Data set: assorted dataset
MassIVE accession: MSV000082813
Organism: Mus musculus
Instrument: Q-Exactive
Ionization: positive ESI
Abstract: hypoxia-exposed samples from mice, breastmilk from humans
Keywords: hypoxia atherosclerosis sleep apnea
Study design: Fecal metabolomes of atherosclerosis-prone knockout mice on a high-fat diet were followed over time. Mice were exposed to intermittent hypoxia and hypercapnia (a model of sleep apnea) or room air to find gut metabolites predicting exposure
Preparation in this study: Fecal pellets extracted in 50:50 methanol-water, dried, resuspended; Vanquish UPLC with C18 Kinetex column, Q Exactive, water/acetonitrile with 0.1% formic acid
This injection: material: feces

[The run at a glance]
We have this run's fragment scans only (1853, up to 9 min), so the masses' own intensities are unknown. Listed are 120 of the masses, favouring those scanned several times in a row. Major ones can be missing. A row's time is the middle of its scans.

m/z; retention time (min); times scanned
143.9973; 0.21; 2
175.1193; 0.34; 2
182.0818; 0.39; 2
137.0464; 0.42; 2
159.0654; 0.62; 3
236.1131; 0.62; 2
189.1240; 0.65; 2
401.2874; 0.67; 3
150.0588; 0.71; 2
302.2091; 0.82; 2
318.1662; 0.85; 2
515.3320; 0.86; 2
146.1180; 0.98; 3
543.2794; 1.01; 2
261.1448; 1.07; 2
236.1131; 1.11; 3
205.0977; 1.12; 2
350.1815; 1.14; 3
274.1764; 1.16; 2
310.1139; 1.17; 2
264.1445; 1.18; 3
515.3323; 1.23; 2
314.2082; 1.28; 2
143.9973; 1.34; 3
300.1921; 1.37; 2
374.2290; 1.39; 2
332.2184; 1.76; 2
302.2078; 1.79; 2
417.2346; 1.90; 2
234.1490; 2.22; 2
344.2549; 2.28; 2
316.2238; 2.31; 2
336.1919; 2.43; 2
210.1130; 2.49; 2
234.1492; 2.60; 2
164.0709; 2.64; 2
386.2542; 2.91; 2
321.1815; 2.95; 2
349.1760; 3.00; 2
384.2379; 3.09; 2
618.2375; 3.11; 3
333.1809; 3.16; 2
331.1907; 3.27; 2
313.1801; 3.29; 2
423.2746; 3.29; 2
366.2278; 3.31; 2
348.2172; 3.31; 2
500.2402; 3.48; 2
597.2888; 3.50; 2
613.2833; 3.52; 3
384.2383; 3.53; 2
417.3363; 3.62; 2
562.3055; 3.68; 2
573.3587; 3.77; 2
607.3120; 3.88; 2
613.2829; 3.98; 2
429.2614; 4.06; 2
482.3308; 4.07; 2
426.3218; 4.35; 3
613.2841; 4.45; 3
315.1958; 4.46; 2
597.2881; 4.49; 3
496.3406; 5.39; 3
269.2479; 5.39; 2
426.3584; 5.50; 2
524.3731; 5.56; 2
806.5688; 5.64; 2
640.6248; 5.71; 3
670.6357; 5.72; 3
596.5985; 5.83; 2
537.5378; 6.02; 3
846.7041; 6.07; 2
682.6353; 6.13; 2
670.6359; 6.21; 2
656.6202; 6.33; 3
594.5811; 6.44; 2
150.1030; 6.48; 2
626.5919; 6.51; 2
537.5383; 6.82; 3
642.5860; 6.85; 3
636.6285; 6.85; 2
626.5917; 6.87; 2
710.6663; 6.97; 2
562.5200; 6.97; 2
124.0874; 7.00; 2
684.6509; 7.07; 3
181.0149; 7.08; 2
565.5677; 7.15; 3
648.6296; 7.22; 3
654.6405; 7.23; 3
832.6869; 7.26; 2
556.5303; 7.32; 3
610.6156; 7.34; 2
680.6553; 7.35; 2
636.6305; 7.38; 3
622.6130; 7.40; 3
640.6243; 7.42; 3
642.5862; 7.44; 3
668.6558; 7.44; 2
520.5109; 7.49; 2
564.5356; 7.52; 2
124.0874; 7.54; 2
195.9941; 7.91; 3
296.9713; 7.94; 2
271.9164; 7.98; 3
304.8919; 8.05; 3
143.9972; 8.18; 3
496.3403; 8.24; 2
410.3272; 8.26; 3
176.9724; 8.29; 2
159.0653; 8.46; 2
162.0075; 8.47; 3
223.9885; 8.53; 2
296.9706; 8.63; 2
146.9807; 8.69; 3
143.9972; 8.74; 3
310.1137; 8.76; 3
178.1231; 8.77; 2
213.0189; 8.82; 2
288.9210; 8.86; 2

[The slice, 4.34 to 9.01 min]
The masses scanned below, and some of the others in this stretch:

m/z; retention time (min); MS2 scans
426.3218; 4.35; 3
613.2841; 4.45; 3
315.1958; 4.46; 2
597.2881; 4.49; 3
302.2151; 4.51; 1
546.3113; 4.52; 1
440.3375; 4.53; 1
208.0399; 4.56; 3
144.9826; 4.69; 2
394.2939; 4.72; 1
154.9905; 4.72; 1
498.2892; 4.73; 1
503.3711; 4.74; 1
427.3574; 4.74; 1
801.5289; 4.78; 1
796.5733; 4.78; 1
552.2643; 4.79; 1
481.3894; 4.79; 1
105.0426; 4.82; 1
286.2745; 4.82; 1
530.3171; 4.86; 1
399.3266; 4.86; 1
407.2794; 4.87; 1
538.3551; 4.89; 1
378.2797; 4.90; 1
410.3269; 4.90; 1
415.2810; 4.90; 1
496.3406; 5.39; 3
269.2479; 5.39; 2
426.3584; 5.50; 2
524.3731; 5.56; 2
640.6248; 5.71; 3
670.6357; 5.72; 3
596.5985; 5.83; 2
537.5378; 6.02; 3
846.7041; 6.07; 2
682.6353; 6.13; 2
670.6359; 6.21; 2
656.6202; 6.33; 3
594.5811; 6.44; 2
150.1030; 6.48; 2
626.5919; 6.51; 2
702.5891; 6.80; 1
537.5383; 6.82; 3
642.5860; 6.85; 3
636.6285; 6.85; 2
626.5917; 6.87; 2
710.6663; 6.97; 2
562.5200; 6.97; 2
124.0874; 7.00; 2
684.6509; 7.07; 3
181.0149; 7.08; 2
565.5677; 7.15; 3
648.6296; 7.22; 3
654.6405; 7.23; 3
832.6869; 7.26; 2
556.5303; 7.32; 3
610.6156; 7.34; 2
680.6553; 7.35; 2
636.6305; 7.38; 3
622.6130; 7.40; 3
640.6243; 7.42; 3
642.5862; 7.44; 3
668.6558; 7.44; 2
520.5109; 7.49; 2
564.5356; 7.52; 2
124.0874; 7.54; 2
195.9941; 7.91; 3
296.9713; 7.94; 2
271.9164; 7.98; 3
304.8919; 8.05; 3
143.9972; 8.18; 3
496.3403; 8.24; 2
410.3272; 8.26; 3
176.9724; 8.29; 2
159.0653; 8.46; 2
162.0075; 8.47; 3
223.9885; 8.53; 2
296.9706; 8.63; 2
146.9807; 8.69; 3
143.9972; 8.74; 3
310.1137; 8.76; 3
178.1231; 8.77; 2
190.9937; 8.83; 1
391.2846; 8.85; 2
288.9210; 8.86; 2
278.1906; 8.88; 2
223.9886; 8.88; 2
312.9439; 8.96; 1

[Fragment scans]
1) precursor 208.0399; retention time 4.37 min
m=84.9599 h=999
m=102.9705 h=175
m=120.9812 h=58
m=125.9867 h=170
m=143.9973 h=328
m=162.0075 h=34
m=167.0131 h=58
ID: Probably not a sample metabolite as such: calcium adduct ion, CaC7H10N3O2+. (p = 0.80)

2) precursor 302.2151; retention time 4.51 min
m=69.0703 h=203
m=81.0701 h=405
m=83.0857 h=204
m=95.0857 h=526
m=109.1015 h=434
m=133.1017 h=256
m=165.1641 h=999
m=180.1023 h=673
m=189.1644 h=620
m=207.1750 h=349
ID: Best ion formula, uncertain: C16H32NO2S+. This scan alone may not settle the call. (p = 0.79).
Peak formulas, by exact mass:
  69.0703 = C5H9+
  81.0701 = C6H9+
  83.0857 = C6H11+
  95.0857 = C7H11+
  109.1015 = C8H13+
  133.1017 = C10H13+
  165.1641 = C12H21+
  189.1644 = C14H21+
  207.1750 = C14H23O+

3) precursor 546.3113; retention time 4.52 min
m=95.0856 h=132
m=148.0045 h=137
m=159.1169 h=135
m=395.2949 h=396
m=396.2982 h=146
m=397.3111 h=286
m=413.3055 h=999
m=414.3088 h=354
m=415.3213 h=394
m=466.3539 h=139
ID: Neutral losses: SO3 to 466.3539. Low-mass fragments fit 159.1169 C12H15+, 95.0856 C7H11+. No formula scored well. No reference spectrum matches.

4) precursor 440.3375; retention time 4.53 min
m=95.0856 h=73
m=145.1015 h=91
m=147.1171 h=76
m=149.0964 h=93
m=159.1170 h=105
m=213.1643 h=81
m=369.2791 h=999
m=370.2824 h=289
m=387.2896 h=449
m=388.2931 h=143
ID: Ion C25H46NO5+, likely [M+NH4]+ of C25H42O5; structure open. (p = 0.96). Class: Steroids and steroid derivatives.
Structure candidates for C25H42O5 [M+NH4]+, most likely first:
  CC(CC(C)C1CCC2C3C(O)CC4CC(O)CCC4(C)C3CC(O)C12C)C(=O)O, p=0.06
  CCC1C(O)C2C3CCC(C(C)CC(=O)O)C3(C)CC(O)C2C2(C)CCC(O)CC12, p=0.04
  7-Methyl-cholic acid, CC(CCC(=O)O)C1CCC2C3C(CC(O)C12C)C1(C)CCC(O)CC1CC3(C)O, p=0.03
  other, p=0.87
Peak formulas, by exact mass:
  95.0856 = C7H11+
  145.1015 = C11H13+
  147.1171 = C11H15+
  149.0964 = C10H13O+
  159.1170 = C12H15+
  213.1643 = C16H21+
  369.2791 = C25H37O2+
  387.2896 = C25H39O3+ loss of 2 H2O + NH3

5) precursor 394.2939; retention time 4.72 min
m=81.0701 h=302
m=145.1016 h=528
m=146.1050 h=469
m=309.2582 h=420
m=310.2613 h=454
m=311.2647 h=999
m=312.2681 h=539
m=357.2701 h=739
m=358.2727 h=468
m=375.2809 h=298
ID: Neutral losses: 2 H2O to 358.2727. Low-mass fragments fit 145.1016 C11H13+, 81.0701 C6H9+. No formula scored well. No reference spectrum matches.

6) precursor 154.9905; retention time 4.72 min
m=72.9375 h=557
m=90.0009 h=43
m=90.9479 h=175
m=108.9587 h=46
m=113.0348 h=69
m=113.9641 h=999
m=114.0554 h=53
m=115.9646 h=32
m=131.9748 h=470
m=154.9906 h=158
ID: Likely inorganic or metal-containing ion. (p = 0.80)

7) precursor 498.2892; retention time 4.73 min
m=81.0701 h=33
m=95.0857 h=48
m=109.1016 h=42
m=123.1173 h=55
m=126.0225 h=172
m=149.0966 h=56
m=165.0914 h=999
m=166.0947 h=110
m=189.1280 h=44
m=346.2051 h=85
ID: Ion C26H44NO6S+, likely [M+H]+ of C26H43NO6S; structure open. (p = 0.84). Class: Prenol lipids.
Structure candidates for C26H43NO6S [M+H]+, most likely first:
  Cc1c(C)c2c(c(C)c1O)CCC(C)(CCCC(C)CCCC(C)C(=O)NCCS(=O)(=O)O)O2 (in silico), p=0.15
  other, p=0.85
Peak formulas, by exact mass:
  95.0857 = C7H11+
  109.1016 = C8H13+
  123.1173 = C9H15+
  126.0225 = C2H8NO3S+
  149.0966 = C10H13O+
  165.0914 = C10H13O2+
  189.1280 = C13H17O+
  346.2051 = C17H32NO4S+

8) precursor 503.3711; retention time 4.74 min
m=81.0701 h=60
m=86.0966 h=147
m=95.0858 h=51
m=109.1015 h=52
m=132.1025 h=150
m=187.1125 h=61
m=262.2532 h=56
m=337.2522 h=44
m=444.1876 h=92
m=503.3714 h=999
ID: Low-mass fragments fit 132.1025 C6H14NO2+, 109.1015 C8H13+, 95.0858 C7H11+, 86.0966 C5H12N+, 81.0701 C6H9+. Commonly read as 86.0966 (leucine or isoleucine immonium), though other structures fit. No formula scored well. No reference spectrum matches.

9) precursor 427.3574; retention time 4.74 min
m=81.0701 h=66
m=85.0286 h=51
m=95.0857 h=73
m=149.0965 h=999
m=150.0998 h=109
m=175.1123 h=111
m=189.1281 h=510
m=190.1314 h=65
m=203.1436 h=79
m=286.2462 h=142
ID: Ion C29H47O2+, likely [M+H]+ of C29H46O2; structure open. (p = 0.83). Class: Prenol lipids.
Structure candidates for C29H46O2 [M+H]+, most likely first:
  CC(C)=CCCC(C)=CCCC(C)CCCC1(C)CCc2c(C)c(O)c(C)c(C)c2O1, p=0.14
  CC(=CCCC1(C)CCc2c(C)cc(C)c(C)c2O1)CCC=C(C)CCCC(C)CO (in silico), p=0.09
  other, p=0.77
Peak formulas, by exact mass:
  81.0701 = C6H9+
  85.0286 = C4H5O2+
  95.0857 = C7H11+
  149.0965 = C10H13O+
  175.1123 = C12H15O+
  189.1281 = C13H17O+
  203.1436 = C14H19O+

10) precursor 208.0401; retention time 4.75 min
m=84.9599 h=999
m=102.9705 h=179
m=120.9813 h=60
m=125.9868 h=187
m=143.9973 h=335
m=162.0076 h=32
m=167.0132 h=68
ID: Probably not a sample metabolite as such: calcium adduct ion, CaC7H10N3O2+. (p = 0.80)

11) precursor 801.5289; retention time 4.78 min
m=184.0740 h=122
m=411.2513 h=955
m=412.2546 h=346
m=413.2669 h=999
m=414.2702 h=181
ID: Best ion formula, uncertain: C48H74NaO8+. This ion alone may not settle the call. (p = 0.69).
Peak formulas, by exact mass:
  411.2513 = C24H36NaO4+
  413.2669 = C24H38NaO4+

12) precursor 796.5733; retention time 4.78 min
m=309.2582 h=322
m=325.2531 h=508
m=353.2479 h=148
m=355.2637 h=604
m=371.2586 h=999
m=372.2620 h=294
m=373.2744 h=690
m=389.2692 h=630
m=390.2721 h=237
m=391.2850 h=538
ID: Best ion formula, uncertain: C48H78NO8+. (p = 0.61).
Structure candidates for C48H74O8 [M+NH4]+, most likely first:
  CC(CCC(=O)O)C1CCC2C3CCC4CC(OC(=O)CCC(C)C5CCC6C7C(O)CC8CC(O)CCC8(C)C7CC(=O)C56C)CCC4(C)C3CC(=O)C12C (in silico), p=0.13
  other, p=0.87
Peak formulas, by exact mass:
  309.2582 = C23H33+
  325.2531 = C23H33O+
  353.2479 = C24H33O2+
  355.2637 = C24H35O2+
  371.2586 = C24H35O3+
  373.2744 = C24H37O3+
  389.2692 = C24H37O4+
  391.2850 = C24H39O4+

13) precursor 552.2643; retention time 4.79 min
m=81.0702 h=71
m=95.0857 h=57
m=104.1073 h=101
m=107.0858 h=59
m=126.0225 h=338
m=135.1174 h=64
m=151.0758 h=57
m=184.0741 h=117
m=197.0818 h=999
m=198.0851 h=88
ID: Best ion formula, uncertain: C24H42NO13+. This spectrum alone may not be enough to confirm it. (p = 0.58).
Peak formulas, by exact mass:
  81.0702 = C6H9+
  95.0857 = C7H11+
  107.0858 = C8H11+
  135.1174 = C10H15+
  151.0758 = C9H11O2+
  197.0818 = C10H13O4+

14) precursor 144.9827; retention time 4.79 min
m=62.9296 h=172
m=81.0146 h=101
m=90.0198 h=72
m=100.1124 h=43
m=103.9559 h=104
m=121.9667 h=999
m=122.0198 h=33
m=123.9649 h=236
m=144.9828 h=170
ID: Likely inorganic or metal-containing ion. (p = 0.80)

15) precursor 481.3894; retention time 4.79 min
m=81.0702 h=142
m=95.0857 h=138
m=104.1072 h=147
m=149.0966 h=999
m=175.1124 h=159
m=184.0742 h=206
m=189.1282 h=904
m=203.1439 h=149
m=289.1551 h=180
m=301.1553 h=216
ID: Best ion formula, uncertain: C29H53O5+. This ion alone may not settle the call. (p = 0.69).
Peak formulas, by exact mass:
  81.0702 = C6H9+
  95.0857 = C7H11+
  149.0966 = C10H13O+
  175.1124 = C12H15O+
  189.1282 = C13H17O+
  203.1439 = C14H19O+

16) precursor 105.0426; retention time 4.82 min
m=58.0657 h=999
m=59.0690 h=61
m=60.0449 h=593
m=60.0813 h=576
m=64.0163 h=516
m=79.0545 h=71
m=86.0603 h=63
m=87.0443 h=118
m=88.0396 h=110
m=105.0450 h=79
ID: Composition C4H6N2Na+; not identified further. This ion alone may not settle the call.

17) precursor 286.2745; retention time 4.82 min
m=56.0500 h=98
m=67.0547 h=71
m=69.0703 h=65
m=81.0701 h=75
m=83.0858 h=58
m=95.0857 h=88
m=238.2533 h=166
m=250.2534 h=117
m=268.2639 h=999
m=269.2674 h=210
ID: Ion C17H36NO2+, likely [M+H]+ of C17H35NO2; structure open. (p = 0.96). Class: Organooxygen compounds.
Peak formulas, by exact mass:
  56.0500 = C3H6N+
  67.0547 = C5H7+
  69.0703 = C5H9+
  81.0701 = C6H9+
  83.0858 = C6H11+
  95.0857 = C7H11+
  238.2533 = C16H32N+ loss of CH4O2
  250.2534 = C17H32N+ loss of 2 H2O
  268.2639 = C17H34NO+ loss of H2O

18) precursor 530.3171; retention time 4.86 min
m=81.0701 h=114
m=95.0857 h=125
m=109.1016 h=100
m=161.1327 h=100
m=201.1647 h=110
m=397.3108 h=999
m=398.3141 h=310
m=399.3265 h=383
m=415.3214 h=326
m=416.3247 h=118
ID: Low-mass fragments fit 161.1327 C12H17+, 109.1016 C8H13+, 95.0857 C7H11+, 81.0701 C6H9+. No formula scored well. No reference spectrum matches.

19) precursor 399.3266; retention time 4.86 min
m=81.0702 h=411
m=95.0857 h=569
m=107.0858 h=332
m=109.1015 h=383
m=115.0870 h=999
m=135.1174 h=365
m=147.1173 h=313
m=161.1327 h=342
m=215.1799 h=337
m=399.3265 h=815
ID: Low-mass fragments fit 161.1327 C12H17+, 147.1173 C11H15+, 135.1174 C10H15+, 115.0870 C5H11N2O+, 109.1015 C8H13+, 107.0858 C8H11+, 95.0857 C7H11+, 81.0702 C6H9+. No formula scored well. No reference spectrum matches.

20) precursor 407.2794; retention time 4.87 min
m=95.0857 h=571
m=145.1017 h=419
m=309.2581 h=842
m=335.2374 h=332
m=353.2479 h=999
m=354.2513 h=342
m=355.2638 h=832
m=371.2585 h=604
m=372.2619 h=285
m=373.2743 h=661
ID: Ion C24H39O5+, likely [M+H]+ of C24H38O5; structure open. (p = 0.87). Class: Steroids and steroid derivatives.
Structure candidates for C24H38O5 [M+H]+, most likely first:
  3-Dehydrocholic acid, CC(CCC(=O)O)C1CCC2C3C(O)CC4CC(=O)CCC4(C)C3CC(O)C12C, p=0.18
  6alpha,7alpha-Dihydroxy-3-oxo-5beta-cholan-24-oic Acid, CC(CCC(=O)O)C1CCC2C3C(O)C(O)C4CC(=O)CCC4(C)C3CCC12C, p=0.08
  CC(CCC(=O)O)C1CCC2C3C(O)CC4CC(O)CCC4(C)C3C(=O)CC12C, p=0.04
  CC(CCC(=O)O)C1CC(=O)C2C3CCC4CC(O)CCC4(C)C3CC(O)C12C, p=0.03
  other, p=0.67
Peak formulas, by exact mass:
  95.0857 = C7H11+
  145.1017 = C11H13+
  309.2581 = C23H33+
  335.2374 = C24H31O+
  353.2479 = C24H33O2+ loss of 3 H2O
  371.2585 = C24H35O3+ loss of 2 H2O

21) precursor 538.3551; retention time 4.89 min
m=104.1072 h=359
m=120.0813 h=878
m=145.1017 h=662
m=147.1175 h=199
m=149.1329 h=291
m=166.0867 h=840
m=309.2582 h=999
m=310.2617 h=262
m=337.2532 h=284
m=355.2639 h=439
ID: Best ion formula, uncertain: C33H48NO5+. This spectrum alone may not be enough to confirm it. (p = 0.69).
Structure candidates for C33H47NO5 [M+H]+, most likely first:
  CC(CCC(=O)NC(Cc1ccccc1)C(=O)O)C1CCC2C3CCC4CC(=O)CCC4(C)C3CC(O)C12C (in silico), p=0.14
  7-oxophenylalaninolithocholic acid, CC(CCC(=O)NC(Cc1ccccc1)C(=O)O)C1CCC2C3C(=O)CC4CC(O)CCC4(C)C3CCC12C, p=0.05
  other, p=0.81
Peak formulas, by exact mass:
  104.1072 = C5H14NO+
  120.0813 = C8H10N+
  145.1017 = C11H13+
  147.1175 = C11H15+
  149.1329 = C11H17+
  166.0867 = C9H12NO2+
  309.2582 = C23H33+
  337.2532 = C24H33O+
  355.2639 = C24H35O2+

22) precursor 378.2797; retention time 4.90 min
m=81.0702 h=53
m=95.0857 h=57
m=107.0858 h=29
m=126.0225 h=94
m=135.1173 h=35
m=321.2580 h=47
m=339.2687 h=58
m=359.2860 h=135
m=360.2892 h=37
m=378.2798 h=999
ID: Low-mass fragments fit 135.1173 C10H15+, 107.0858 C8H11+, 95.0857 C7H11+, 81.0702 C6H9+. No formula scored well. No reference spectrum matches.

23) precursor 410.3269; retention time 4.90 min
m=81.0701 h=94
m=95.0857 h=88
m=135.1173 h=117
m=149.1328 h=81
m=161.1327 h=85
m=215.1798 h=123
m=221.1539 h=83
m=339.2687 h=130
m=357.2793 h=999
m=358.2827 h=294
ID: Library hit: Deoxycholic acid; C24H40O4; [M+NH4]+; CC(CCC(=O)O)C1CCC2C3CCC4CC(O)CCC4(C)C3CC(O)C12C. The spectrum does not separate it from ChenoDeoxyCholic acid (CC(CCC(=O)O)C1CCC2C3C(O)CC4CC(O)CCC4(C)C3CCC12C). Belongs to Lipids and lipid-like molecules > Steroids and steroid derivatives.
Peak formulas, by exact mass:
  81.0701 = C6H9+
  95.0857 = C7H11+
  135.1173 = C10H15+
  149.1328 = C11H17+
  161.1327 = C12H17+
  215.1798 = C16H23+
  221.1539 = C14H21O2+
  339.2687 = C24H35O+
  357.2793 = C24H37O2+ loss of 2 H2O + NH3

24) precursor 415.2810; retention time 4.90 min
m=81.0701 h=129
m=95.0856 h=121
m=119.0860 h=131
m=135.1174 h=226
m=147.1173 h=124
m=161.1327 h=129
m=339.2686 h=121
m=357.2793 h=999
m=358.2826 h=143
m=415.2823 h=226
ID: Appears at about the same time as scan 23, and the two masses fit one molecule, C24H40O4, as [M+NH4]+ there and [M+Na]+ here. Going by this scan only: [M+Na]+ of C24H40O4; probably ChenoDeoxyCholic acid, CC(CCC(=O)O)C1CCC2C3C(O)CC4CC(O)CCC4(C)C3CCC12C or a near isomer. (p = 0.85). Class: Steroids and steroid derivatives.
Peak formulas, by exact mass:
  81.0701 = C6H9+
  95.0856 = C7H11+
  119.0860 = C9H11+
  135.1174 = C10H15+
  147.1173 = C11H15+
  161.1327 = C12H17+
  339.2686 = C24H35O+
  357.2793 = C24H37O2+
  415.2823 = C24H40NaO4+ (precursor)

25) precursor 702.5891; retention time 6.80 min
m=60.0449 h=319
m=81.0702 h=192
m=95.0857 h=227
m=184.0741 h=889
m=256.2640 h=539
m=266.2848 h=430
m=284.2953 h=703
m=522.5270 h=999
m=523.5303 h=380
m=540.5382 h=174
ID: C40H79NO8, [M+H]+: HexCer 34:0;O2 or an isomer (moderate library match). Belongs to hexosylceramide.
Peak formulas, by exact mass:
  95.0857 = C7H11+
  256.2640 = C16H34NO+
  266.2848 = C18H36N+
  284.2953 = C18H38NO+
  522.5270 = C34H68NO2+

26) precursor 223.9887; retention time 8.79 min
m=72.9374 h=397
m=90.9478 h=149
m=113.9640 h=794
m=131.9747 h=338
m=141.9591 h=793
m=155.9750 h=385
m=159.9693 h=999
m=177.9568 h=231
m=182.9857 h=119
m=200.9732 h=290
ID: Likely inorganic or metal-containing ion. (p = 0.80)

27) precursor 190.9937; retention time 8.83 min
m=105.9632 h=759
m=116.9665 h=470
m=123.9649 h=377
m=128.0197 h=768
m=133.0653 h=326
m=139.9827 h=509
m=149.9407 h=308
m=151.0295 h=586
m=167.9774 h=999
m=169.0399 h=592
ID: Likely inorganic or metal-containing ion. (p = 0.80)

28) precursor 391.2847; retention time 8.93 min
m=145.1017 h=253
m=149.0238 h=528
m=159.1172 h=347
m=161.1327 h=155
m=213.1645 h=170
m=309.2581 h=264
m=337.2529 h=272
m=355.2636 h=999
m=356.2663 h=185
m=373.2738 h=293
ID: [M+H]+ of C24H38O4; probably 12-Ketolithocholic acid, CC(CCC(=O)O)C1CCC2C3CCC4CC(O)CCC4(C)C3CC(=O)C12C or a near isomer. (p = 0.74). Class: Steroids and steroid derivatives.
Structure candidates for C24H38O4 [M+H]+, most likely first:
  12-Ketolithocholic acid, CC(CCC(=O)O)C1CCC2C3CCC4CC(O)CCC4(C)C3CC(=O)C12C, p=0.23
  3beta-Hydroxy-11-oxo-5beta-cholan-24-oic Acid, CC(CCC(=O)O)C1CCC2C3CCC4CC(O)CCC4(C)C3C(=O)CC12C, p=0.12
  3alpha,7beta-Dihydroxy-5beta-chol-22-en-24-oic Acid, CC(C=CC(=O)O)C1CCC2C3C(O)CC4CC(O)CCC4(C)C3CCC12C, p=0.06
  7beta-Hydroxy-12-oxo-5beta-cholan-24-oic Acid, CC(CCC(=O)O)C1CCC2C3C(O)CC4CCCCC4(C)C3CC(=O)C12C, p=0.05
  other, p=0.54
Peak formulas, by exact mass:
  145.1017 = C11H13+
  149.0238 = C8H5O3+
  159.1172 = C12H15+
  161.1327 = C12H17+
  213.1645 = C16H21+
  309.2581 = C23H33+
  337.2529 = C24H33O+ loss of 3 H2O
  355.2636 = C24H35O2+ loss of 2 H2O
  373.2738 = C24H37O3+ loss of H2O

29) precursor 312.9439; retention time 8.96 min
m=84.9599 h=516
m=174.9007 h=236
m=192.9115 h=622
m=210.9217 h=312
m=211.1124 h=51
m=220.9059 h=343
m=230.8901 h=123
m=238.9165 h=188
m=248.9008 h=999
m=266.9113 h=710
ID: Likely inorganic or metal-containing ion. (p = 0.80)

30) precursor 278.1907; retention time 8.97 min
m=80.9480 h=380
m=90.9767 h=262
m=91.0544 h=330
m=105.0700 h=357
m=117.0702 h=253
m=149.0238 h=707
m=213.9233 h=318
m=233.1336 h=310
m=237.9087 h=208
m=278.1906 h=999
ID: Composition C20H24N+; not identified further.

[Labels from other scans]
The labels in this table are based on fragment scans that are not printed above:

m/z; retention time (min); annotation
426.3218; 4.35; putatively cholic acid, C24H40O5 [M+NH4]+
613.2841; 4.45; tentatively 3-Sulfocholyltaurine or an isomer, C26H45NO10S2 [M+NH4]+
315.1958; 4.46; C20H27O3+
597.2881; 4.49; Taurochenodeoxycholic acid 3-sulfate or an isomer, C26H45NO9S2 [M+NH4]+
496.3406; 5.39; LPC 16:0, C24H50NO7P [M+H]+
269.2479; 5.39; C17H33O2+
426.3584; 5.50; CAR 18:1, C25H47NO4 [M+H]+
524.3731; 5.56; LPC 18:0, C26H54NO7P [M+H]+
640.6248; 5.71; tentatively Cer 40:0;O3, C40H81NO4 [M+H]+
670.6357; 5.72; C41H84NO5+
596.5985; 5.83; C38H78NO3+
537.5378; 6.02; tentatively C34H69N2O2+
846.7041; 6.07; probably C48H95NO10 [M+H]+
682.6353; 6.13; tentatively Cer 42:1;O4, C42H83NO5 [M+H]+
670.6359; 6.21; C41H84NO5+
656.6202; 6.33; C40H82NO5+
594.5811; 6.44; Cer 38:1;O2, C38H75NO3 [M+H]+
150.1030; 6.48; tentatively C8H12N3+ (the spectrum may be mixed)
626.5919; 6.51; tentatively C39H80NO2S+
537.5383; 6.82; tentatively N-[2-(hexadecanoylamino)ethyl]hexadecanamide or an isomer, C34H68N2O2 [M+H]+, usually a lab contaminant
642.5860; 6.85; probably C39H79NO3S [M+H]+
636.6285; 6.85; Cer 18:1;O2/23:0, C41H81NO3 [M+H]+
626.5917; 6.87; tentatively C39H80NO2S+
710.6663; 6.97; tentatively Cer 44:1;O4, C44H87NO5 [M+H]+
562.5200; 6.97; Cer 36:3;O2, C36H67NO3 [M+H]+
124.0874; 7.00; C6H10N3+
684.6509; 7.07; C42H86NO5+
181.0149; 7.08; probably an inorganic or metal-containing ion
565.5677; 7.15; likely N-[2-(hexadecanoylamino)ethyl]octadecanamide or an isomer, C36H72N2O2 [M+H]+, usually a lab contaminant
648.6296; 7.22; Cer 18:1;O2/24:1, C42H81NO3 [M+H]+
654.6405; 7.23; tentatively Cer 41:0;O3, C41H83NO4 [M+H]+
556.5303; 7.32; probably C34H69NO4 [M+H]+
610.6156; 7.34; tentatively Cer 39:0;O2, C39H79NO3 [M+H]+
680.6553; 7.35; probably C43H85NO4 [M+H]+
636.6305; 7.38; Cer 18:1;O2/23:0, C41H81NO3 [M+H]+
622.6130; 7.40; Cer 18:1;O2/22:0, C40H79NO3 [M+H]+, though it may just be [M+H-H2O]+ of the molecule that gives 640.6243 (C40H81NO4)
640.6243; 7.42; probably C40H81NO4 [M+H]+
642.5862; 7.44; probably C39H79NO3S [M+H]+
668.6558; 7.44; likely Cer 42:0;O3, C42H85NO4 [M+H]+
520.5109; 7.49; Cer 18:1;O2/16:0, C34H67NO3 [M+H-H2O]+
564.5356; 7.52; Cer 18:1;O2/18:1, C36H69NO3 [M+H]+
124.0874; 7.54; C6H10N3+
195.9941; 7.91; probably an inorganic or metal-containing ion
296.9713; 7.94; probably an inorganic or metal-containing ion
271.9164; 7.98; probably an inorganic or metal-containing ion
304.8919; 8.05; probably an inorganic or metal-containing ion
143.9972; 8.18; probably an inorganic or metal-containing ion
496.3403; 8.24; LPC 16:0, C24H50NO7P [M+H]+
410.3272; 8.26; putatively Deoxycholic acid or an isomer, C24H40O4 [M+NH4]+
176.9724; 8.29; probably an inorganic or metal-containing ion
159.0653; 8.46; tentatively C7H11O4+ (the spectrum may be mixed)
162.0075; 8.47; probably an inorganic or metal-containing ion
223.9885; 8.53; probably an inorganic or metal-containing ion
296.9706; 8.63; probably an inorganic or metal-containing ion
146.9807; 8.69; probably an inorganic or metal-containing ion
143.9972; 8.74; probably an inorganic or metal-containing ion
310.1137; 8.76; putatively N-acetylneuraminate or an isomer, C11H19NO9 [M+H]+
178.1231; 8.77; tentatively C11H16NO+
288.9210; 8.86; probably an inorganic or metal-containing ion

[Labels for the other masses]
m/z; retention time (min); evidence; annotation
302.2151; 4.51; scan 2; tentatively C16H32NO2S+
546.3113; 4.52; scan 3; unknown
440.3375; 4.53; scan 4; probably C25H42O5 [M+NH4]+
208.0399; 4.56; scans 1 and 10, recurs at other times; probably a calcium adduct ion (perhaps background, or a peak's tail)
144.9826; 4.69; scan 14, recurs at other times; probably an inorganic or metal-containing ion (perhaps background, or a peak's tail)
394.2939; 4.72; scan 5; unknown
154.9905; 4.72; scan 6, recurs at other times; probably an inorganic or metal-containing ion (perhaps background, or a peak's tail)
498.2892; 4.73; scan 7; probably C26H43NO6S [M+H]+
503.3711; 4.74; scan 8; unknown
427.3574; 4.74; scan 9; probably C29H46O2 [M+H]+
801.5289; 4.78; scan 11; tentatively C48H74NaO8+
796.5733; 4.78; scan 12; tentatively C48H78NO8+
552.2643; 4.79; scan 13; tentatively C24H42NO13+
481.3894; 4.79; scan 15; tentatively C29H53O5+
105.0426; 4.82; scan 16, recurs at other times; probably C4H6N2Na+ (perhaps background, or a peak's tail)
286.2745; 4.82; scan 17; probably C17H35NO2 [M+H]+
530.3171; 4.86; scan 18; unknown
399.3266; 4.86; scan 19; unknown
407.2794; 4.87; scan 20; probably C24H38O5 [M+H]+
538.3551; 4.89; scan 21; tentatively C33H48NO5+
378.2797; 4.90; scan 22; unknown
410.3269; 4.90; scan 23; putatively Deoxycholic acid or an isomer, C24H40O4 [M+NH4]+
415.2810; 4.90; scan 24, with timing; likely ChenoDeoxyCholic acid or an isomer, C24H40O4 [M+Na]+, though it may just be [M+Na]+ of the molecule that gives 410.3269 (putatively Deoxycholic acid or an isomer)
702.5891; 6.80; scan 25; tentatively HexCer 34:0;O2 or an isomer, C40H79NO8 [M+H]+
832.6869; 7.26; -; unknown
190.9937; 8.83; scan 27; probably an inorganic or metal-containing ion
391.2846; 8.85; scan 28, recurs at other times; likely 12-Ketolithocholic acid or an isomer, C24H38O4 [M+H]+ (perhaps background, or a peak's tail)
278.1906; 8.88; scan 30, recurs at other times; probably C20H24N+ (perhaps background, or a peak's tail)
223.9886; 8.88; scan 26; probably an inorganic or metal-containing ion
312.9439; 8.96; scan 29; probably an inorganic or metal-containing ion